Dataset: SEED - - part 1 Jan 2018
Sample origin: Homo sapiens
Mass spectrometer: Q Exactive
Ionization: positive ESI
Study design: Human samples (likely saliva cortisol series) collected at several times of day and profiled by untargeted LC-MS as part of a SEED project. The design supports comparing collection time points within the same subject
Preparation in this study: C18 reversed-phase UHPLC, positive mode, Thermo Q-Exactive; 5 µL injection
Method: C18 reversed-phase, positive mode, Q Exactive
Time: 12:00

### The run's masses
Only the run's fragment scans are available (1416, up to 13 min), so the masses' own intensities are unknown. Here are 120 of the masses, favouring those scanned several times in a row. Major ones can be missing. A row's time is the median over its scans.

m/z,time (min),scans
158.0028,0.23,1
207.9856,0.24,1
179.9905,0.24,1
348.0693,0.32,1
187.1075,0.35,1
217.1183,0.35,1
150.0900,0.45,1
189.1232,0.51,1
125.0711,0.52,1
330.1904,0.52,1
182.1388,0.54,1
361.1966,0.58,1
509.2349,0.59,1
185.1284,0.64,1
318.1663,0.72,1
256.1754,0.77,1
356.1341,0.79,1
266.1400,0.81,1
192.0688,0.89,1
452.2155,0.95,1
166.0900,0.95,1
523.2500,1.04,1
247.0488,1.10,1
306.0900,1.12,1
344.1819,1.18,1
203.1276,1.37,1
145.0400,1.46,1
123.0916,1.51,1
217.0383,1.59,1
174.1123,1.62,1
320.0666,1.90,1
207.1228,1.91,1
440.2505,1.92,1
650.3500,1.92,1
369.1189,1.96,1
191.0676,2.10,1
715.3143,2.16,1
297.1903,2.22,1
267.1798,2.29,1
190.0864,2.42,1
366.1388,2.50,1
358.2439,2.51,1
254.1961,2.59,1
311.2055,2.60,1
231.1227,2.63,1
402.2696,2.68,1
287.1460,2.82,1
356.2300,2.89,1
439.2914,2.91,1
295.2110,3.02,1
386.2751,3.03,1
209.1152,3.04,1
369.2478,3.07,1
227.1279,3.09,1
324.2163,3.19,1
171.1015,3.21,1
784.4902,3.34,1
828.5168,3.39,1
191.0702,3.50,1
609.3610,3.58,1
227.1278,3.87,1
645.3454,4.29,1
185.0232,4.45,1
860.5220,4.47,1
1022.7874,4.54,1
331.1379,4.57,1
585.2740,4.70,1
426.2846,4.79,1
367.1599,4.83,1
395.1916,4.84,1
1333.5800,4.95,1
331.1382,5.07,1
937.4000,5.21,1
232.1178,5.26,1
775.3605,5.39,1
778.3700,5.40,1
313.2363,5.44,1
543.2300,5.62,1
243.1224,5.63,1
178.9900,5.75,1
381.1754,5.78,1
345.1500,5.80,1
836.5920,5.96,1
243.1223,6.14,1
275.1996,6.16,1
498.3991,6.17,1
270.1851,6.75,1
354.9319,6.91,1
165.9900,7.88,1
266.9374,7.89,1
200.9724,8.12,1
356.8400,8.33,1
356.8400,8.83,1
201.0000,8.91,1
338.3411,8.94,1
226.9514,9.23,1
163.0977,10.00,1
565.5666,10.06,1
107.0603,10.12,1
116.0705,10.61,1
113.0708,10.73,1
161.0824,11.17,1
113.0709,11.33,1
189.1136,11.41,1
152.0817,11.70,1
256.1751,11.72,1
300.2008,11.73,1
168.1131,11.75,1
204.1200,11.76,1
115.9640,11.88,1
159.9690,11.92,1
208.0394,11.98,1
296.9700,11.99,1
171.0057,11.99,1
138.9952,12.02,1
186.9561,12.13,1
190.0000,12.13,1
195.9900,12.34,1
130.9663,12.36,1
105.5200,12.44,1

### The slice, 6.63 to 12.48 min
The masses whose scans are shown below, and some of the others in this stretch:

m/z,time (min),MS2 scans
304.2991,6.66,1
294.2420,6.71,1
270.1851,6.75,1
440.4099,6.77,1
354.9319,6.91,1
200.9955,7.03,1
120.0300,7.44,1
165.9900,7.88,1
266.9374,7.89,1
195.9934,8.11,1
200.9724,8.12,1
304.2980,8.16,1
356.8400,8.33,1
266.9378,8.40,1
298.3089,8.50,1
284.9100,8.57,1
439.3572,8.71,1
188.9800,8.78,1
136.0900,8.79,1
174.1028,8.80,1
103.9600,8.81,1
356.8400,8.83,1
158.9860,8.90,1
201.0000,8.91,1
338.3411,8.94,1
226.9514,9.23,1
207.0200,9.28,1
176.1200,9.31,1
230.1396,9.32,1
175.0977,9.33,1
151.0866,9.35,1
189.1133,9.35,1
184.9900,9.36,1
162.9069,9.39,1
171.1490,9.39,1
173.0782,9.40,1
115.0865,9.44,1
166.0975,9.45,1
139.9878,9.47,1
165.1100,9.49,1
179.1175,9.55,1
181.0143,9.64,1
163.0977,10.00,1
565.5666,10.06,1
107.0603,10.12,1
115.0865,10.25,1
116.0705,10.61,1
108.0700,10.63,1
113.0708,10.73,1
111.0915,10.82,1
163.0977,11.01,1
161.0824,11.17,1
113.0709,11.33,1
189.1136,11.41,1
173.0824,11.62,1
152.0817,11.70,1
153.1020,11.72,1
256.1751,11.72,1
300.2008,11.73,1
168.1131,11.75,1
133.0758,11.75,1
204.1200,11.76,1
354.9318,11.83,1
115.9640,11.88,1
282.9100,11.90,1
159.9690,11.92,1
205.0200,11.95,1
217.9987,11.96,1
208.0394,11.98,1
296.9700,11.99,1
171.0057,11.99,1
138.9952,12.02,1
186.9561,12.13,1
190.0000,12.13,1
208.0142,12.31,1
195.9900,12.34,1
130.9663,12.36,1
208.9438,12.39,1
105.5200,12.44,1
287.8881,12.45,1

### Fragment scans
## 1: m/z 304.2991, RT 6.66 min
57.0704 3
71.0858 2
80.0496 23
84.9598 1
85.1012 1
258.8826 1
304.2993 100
Cetylpyridinium, CCCCCCCCCCCCCCCC[n+]1ccccc1 or a close isomer (C21H38N, [M]+). Likely class: Pyridines and derivatives.
Assigned peaks: 57.0704 C4H9+; 71.0858 C5H11+; 80.0496 C5H6N+; 85.1012 C6H13+; 304.2993 C21H38N+ precursor

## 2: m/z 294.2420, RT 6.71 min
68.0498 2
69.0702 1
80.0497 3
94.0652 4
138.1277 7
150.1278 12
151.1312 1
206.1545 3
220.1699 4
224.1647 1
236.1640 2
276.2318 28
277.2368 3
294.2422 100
Likely formula C18H31NO2 ([M+H]+, ion C18H32NO2+).
Assigned peaks: 68.0498 C4H6N+; 80.0497 C5H6N+; 94.0652 C6H8N+; 138.1277 C9H16N+; 150.1278 C10H16N+; 206.1545 C13H20NO+ (C5H12O lost); 220.1699 C14H22NO+ (C4H10O lost); 224.1647 C13H22NO2+ (C5H10 lost); 236.1640 C14H22NO2+ (C4H10 lost); 276.2318 C18H30NO+ (H2O lost); 294.2422 C18H32NO2+ precursor

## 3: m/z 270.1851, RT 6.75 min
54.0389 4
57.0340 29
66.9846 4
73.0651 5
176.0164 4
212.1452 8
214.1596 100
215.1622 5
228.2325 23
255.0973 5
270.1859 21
Likely formula C18H23NO ([M+H]+, ion C18H24NO+). This scan alone may not settle the call.
Assigned peaks: 57.0340 C3H5O+; 73.0651 C4H9O+; 214.1596 C15H20N+ (C3H4O lost); 270.1859 C18H24NO+ precursor

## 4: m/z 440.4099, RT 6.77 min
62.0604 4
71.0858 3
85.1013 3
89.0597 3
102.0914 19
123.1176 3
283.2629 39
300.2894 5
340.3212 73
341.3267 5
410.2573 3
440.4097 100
Likely formula C27H53NO3 ([M+H]+, ion C27H54NO3+).
Chance of each structure for C27H53NO3 [M+H]+: CCCCCCCCCCCCCCCC(=O)OCCN1C(C)(C)CC(O)CC1(C)C (in silico), p=0.20; other, p=0.80
Assigned peaks: 62.0604 C2H8NO+; 85.1013 C6H13+; 102.0914 C5H12NO+; 123.1176 C9H15+; 283.2629 C18H35O2+; 300.2894 C18H38NO2+; 340.3212 C21H42NO2+; 440.4097 C27H54NO3+ precursor

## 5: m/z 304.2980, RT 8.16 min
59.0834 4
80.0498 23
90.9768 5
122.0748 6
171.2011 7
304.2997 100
Likely Cetylpyridinium, CCCCCCCCCCCCCCCC[n+]1ccccc1 or a close isomer (C21H38N, [M]+). This scan alone may not settle the call.
Assigned peaks: 80.0498 C5H6N+; 304.2997 C21H38N+ precursor

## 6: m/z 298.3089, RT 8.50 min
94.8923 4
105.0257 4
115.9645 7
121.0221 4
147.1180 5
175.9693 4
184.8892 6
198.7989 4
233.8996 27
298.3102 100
Ion formula probably C19H40NO+. This scan alone may not settle the call.

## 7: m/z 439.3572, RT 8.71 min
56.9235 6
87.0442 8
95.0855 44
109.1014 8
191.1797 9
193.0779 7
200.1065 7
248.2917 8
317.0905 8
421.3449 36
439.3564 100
Ion formula C30H47O2+; adduct and structure open.
Assigned peaks: 87.0442 C4H7O2+; 95.0855 C7H11+; 109.1014 C8H13+; 191.1797 C14H23+; 421.3449 C30H45O+ (H2O lost); 439.3564 C30H47O2+ precursor

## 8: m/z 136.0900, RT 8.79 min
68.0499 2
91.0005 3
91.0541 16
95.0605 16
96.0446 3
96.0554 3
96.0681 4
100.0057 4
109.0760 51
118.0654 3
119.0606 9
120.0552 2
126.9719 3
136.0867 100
Fragments with one fitting formula: 91.0541 C7H7+. Possible markers: 91.0541 (benzyl or tropylium).

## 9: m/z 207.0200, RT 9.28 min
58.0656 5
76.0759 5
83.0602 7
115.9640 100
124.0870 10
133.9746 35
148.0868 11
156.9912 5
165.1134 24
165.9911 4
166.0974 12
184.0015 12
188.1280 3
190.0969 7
Unknown.

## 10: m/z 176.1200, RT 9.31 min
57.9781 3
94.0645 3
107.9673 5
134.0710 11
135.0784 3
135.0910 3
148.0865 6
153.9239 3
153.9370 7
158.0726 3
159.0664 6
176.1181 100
Ion formula probably C10H14N3+.

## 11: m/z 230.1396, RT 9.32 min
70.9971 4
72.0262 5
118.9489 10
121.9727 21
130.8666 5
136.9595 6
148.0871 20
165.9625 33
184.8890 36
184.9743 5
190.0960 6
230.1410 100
Ion formula probably C12H16N5+. Another ion of the same compound would help confirm this.

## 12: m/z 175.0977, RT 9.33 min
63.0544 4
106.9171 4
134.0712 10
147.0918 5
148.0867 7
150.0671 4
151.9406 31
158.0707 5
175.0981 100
Ion formula C9H11N4+; adduct and structure open.

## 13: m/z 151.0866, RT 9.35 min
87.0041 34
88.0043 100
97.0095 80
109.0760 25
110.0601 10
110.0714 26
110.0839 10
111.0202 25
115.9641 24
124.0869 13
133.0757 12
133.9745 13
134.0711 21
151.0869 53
Likely formula C8H10N2O ([M+H]+, ion C8H11N2O+).

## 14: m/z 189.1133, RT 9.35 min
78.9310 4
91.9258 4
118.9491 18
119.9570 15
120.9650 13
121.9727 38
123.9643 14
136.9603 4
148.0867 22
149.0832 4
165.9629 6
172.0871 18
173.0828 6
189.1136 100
Likely inorganic or metal-containing ion.

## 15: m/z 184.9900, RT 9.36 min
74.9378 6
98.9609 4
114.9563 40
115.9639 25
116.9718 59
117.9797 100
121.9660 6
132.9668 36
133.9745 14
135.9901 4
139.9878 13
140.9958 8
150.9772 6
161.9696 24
Likely inorganic or metal-containing ion.

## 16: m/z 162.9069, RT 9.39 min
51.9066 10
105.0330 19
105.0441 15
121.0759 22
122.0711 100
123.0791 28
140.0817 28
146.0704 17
Not annotated.

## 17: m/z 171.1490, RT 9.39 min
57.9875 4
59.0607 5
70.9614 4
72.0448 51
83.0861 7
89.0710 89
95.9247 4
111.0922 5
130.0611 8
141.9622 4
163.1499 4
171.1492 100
Likely formula C9H18N2O ([M+H]+, ion C9H19N2O+).
Chance of each structure for C9H18N2O [M+H]+: 3-Cyclohexyl-1,1-dimethylurea, CN(C)C(=O)NC1CCCCC1, p=0.28; other, p=0.72
Assigned peaks: 59.0607 C2H7N2+; 72.0448 C3H6NO+ (C6H13N lost); 83.0861 C6H11+ (C3H8N2O lost); 89.0710 C3H9N2O+ (C6H10 lost); 111.0922 C6H11N2+ (C3H8O lost); 171.1492 C9H19N2O+ precursor

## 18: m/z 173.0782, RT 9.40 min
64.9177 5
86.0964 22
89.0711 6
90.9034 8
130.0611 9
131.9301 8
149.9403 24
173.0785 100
Likely inorganic or metal-containing ion. This scan alone may not settle the call.

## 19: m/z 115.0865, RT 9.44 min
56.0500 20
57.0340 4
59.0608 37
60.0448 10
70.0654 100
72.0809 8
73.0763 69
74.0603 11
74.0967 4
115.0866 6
Likely formula C5H10N2O ([M+H]+, ion C5H11N2O+).
Assigned peaks: 56.0500 C3H6N+ (C2H5NO lost); 59.0608 C2H7N2+ (C3H4O lost); 60.0448 C2H6NO+ (C3H5N lost); 70.0654 C4H8N+ (CH3NO lost); 72.0809 C4H10N+ (HNCO lost); 73.0763 C3H9N2+ (C2H2O lost); 74.0603 C3H8NO+ (C2H3N lost); 115.0866 C5H11N2O+ precursor

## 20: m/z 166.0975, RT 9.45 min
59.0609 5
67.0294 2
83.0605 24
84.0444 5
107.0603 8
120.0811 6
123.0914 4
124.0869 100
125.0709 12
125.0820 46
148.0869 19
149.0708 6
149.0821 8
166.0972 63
Likely formula C8H11N3O ([M+H]+, ion C8H12N3O+).
Chance of each structure for C8H11N3O [M+H]+: N-(2,5-dimethylpyrimidin-4-yl)acetamide, CC(=O)Nc1nc(C)ncc1C (in silico), p=0.09; CC(=O)Nc1cnc(C)nc1C (in silico), p=0.04; CC(=O)Nc1nc(C)cnc1C (in silico), p=0.04; other, p=0.83
Assigned peaks: 59.0609 C2H7N2+; 83.0605 C4H7N2+ (C4H5NO lost); 84.0444 C4H6NO+ (C4H6N2 lost); 107.0603 C6H7N2+ (C2H5NO lost); 124.0869 C6H10N3+ (C2H2O lost); 125.0709 C6H9N2O+ (C2H3N lost); 148.0869 C8H10N3+ (H2O lost); 149.0708 C8H9N2O+ (NH3 lost); 166.0972 C8H12N3O+ precursor

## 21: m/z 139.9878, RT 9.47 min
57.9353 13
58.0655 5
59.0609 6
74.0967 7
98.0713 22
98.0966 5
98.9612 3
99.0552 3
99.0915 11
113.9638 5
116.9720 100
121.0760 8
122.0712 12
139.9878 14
Likely nickel adduct ion: NiC4H6N2+.

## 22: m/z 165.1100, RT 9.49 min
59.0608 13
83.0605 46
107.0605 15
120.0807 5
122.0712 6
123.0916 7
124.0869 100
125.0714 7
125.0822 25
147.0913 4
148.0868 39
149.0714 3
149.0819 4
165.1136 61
Fragments with one fitting formula: 83.0605 C4H7N2+, 59.0608 C2H7N2+.

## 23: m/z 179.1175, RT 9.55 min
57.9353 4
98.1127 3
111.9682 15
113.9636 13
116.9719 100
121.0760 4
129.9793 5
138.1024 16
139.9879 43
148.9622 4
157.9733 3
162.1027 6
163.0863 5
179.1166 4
Fragments with one fitting formula: 138.1024 C7H12N3+.

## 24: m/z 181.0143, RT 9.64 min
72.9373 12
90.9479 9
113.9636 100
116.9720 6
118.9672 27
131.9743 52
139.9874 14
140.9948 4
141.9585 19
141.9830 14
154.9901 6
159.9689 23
Likely inorganic or metal-containing ion.

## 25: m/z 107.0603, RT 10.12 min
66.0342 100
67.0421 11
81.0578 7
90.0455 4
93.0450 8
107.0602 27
Ion formula C6H7N2+; adduct and structure open.
Assigned peaks: 66.0342 C4H4N+ (C2H3N lost); 93.0450 C5H5N2+ (CH2 lost); 107.0602 C6H7N2+ precursor

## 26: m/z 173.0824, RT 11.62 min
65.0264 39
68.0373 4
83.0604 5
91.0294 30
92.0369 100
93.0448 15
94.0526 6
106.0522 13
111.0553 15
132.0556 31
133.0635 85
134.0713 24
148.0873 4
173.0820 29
Ion formula C9H9N4+; adduct and structure open. May be an in-source fragment.
Assigned peaks: 65.0264 C4H3N+•; 91.0294 C5H3N2+ (C4H6N2 lost); 92.0369 C5H4N2+•; 93.0448 C5H5N2+ (C4H4N2 lost); 106.0522 C6H6N2+•; 132.0556 C7H6N3+ (C2H3N lost); 133.0635 C7H7N3+•; 134.0713 C7H8N3+ (C2HN lost); 173.0820 C9H9N4+ precursor

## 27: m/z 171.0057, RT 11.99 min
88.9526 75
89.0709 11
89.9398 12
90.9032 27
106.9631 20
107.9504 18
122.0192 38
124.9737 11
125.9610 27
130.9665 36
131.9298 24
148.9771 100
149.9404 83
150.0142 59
Likely inorganic or metal-containing ion.

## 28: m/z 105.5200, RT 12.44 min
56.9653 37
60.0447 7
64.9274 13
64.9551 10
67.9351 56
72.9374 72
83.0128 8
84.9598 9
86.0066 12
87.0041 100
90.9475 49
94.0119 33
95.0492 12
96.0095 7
Not annotated.

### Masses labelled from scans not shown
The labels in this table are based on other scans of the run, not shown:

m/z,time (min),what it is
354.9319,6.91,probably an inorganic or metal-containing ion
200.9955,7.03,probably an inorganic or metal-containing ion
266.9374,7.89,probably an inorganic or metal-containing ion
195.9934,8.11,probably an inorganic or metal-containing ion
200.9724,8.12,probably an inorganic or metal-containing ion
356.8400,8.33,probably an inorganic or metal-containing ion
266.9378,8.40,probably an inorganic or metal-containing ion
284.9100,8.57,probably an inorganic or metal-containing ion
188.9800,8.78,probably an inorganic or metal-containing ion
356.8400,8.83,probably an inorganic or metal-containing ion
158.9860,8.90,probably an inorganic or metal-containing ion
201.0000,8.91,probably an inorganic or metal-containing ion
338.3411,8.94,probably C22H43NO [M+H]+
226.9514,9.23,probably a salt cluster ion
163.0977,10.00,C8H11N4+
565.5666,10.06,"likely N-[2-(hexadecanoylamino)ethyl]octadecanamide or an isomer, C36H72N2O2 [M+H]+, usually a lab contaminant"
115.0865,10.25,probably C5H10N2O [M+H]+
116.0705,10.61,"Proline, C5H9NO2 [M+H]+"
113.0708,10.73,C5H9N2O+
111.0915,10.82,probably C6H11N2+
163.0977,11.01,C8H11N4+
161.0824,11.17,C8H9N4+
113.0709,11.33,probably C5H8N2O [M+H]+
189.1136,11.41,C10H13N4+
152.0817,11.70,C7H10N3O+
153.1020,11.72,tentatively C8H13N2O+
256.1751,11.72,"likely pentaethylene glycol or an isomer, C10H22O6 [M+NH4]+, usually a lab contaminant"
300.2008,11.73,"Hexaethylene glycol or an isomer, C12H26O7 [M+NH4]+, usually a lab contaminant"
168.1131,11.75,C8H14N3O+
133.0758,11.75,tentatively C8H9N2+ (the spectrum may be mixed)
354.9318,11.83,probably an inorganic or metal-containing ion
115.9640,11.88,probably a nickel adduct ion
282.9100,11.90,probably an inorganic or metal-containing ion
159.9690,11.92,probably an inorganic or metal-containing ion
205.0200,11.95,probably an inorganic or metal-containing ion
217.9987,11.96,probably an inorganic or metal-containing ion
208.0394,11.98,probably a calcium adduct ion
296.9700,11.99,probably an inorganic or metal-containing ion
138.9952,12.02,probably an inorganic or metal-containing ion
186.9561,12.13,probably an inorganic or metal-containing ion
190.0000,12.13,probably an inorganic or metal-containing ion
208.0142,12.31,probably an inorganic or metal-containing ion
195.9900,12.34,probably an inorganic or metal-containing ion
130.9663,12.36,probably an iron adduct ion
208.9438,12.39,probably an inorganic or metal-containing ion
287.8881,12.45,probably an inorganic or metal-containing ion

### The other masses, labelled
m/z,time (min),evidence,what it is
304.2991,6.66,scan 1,"Cetylpyridinium or an isomer, C21H38N [M]+, usually a lab contaminant"
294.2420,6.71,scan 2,probably C18H31NO2 [M+H]+
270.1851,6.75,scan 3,probably C18H23NO [M+H]+
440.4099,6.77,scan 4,probably C27H53NO3 [M+H]+
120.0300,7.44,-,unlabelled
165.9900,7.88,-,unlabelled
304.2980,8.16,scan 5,"likely Cetylpyridinium or an isomer, C21H38N [M]+, usually a lab contaminant"
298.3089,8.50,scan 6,tentatively C19H40NO+
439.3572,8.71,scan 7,C30H47O2+
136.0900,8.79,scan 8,unlabelled
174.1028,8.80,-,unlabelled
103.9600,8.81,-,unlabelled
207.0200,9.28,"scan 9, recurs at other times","unlabelled (perhaps background, or a peak's tail)"
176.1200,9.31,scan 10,tentatively C10H14N3+
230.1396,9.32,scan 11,tentatively C12H16N5+
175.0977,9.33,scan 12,probably C9H11N4+
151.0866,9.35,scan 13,probably C8H10N2O [M+H]+
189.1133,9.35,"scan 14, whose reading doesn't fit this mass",unlabelled
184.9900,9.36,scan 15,probably an inorganic or metal-containing ion
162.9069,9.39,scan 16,unlabelled
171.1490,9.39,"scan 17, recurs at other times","probably C9H18N2O [M+H]+ (perhaps background, or a peak's tail)"
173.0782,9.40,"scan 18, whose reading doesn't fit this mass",unlabelled
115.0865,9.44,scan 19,probably C5H10N2O [M+H]+
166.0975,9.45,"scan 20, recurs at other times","probably C8H11N3O [M+H]+ (perhaps background, or a peak's tail)"
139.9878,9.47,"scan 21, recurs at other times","probably a nickel adduct ion (perhaps background, or a peak's tail)"
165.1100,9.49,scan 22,unlabelled
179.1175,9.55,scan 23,unlabelled
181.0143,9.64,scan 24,probably an inorganic or metal-containing ion
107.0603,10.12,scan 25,C6H7N2+
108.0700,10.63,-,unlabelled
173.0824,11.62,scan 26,probably C9H9N4+
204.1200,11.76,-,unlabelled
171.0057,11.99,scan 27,probably an inorganic or metal-containing ion
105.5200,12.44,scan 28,unlabelled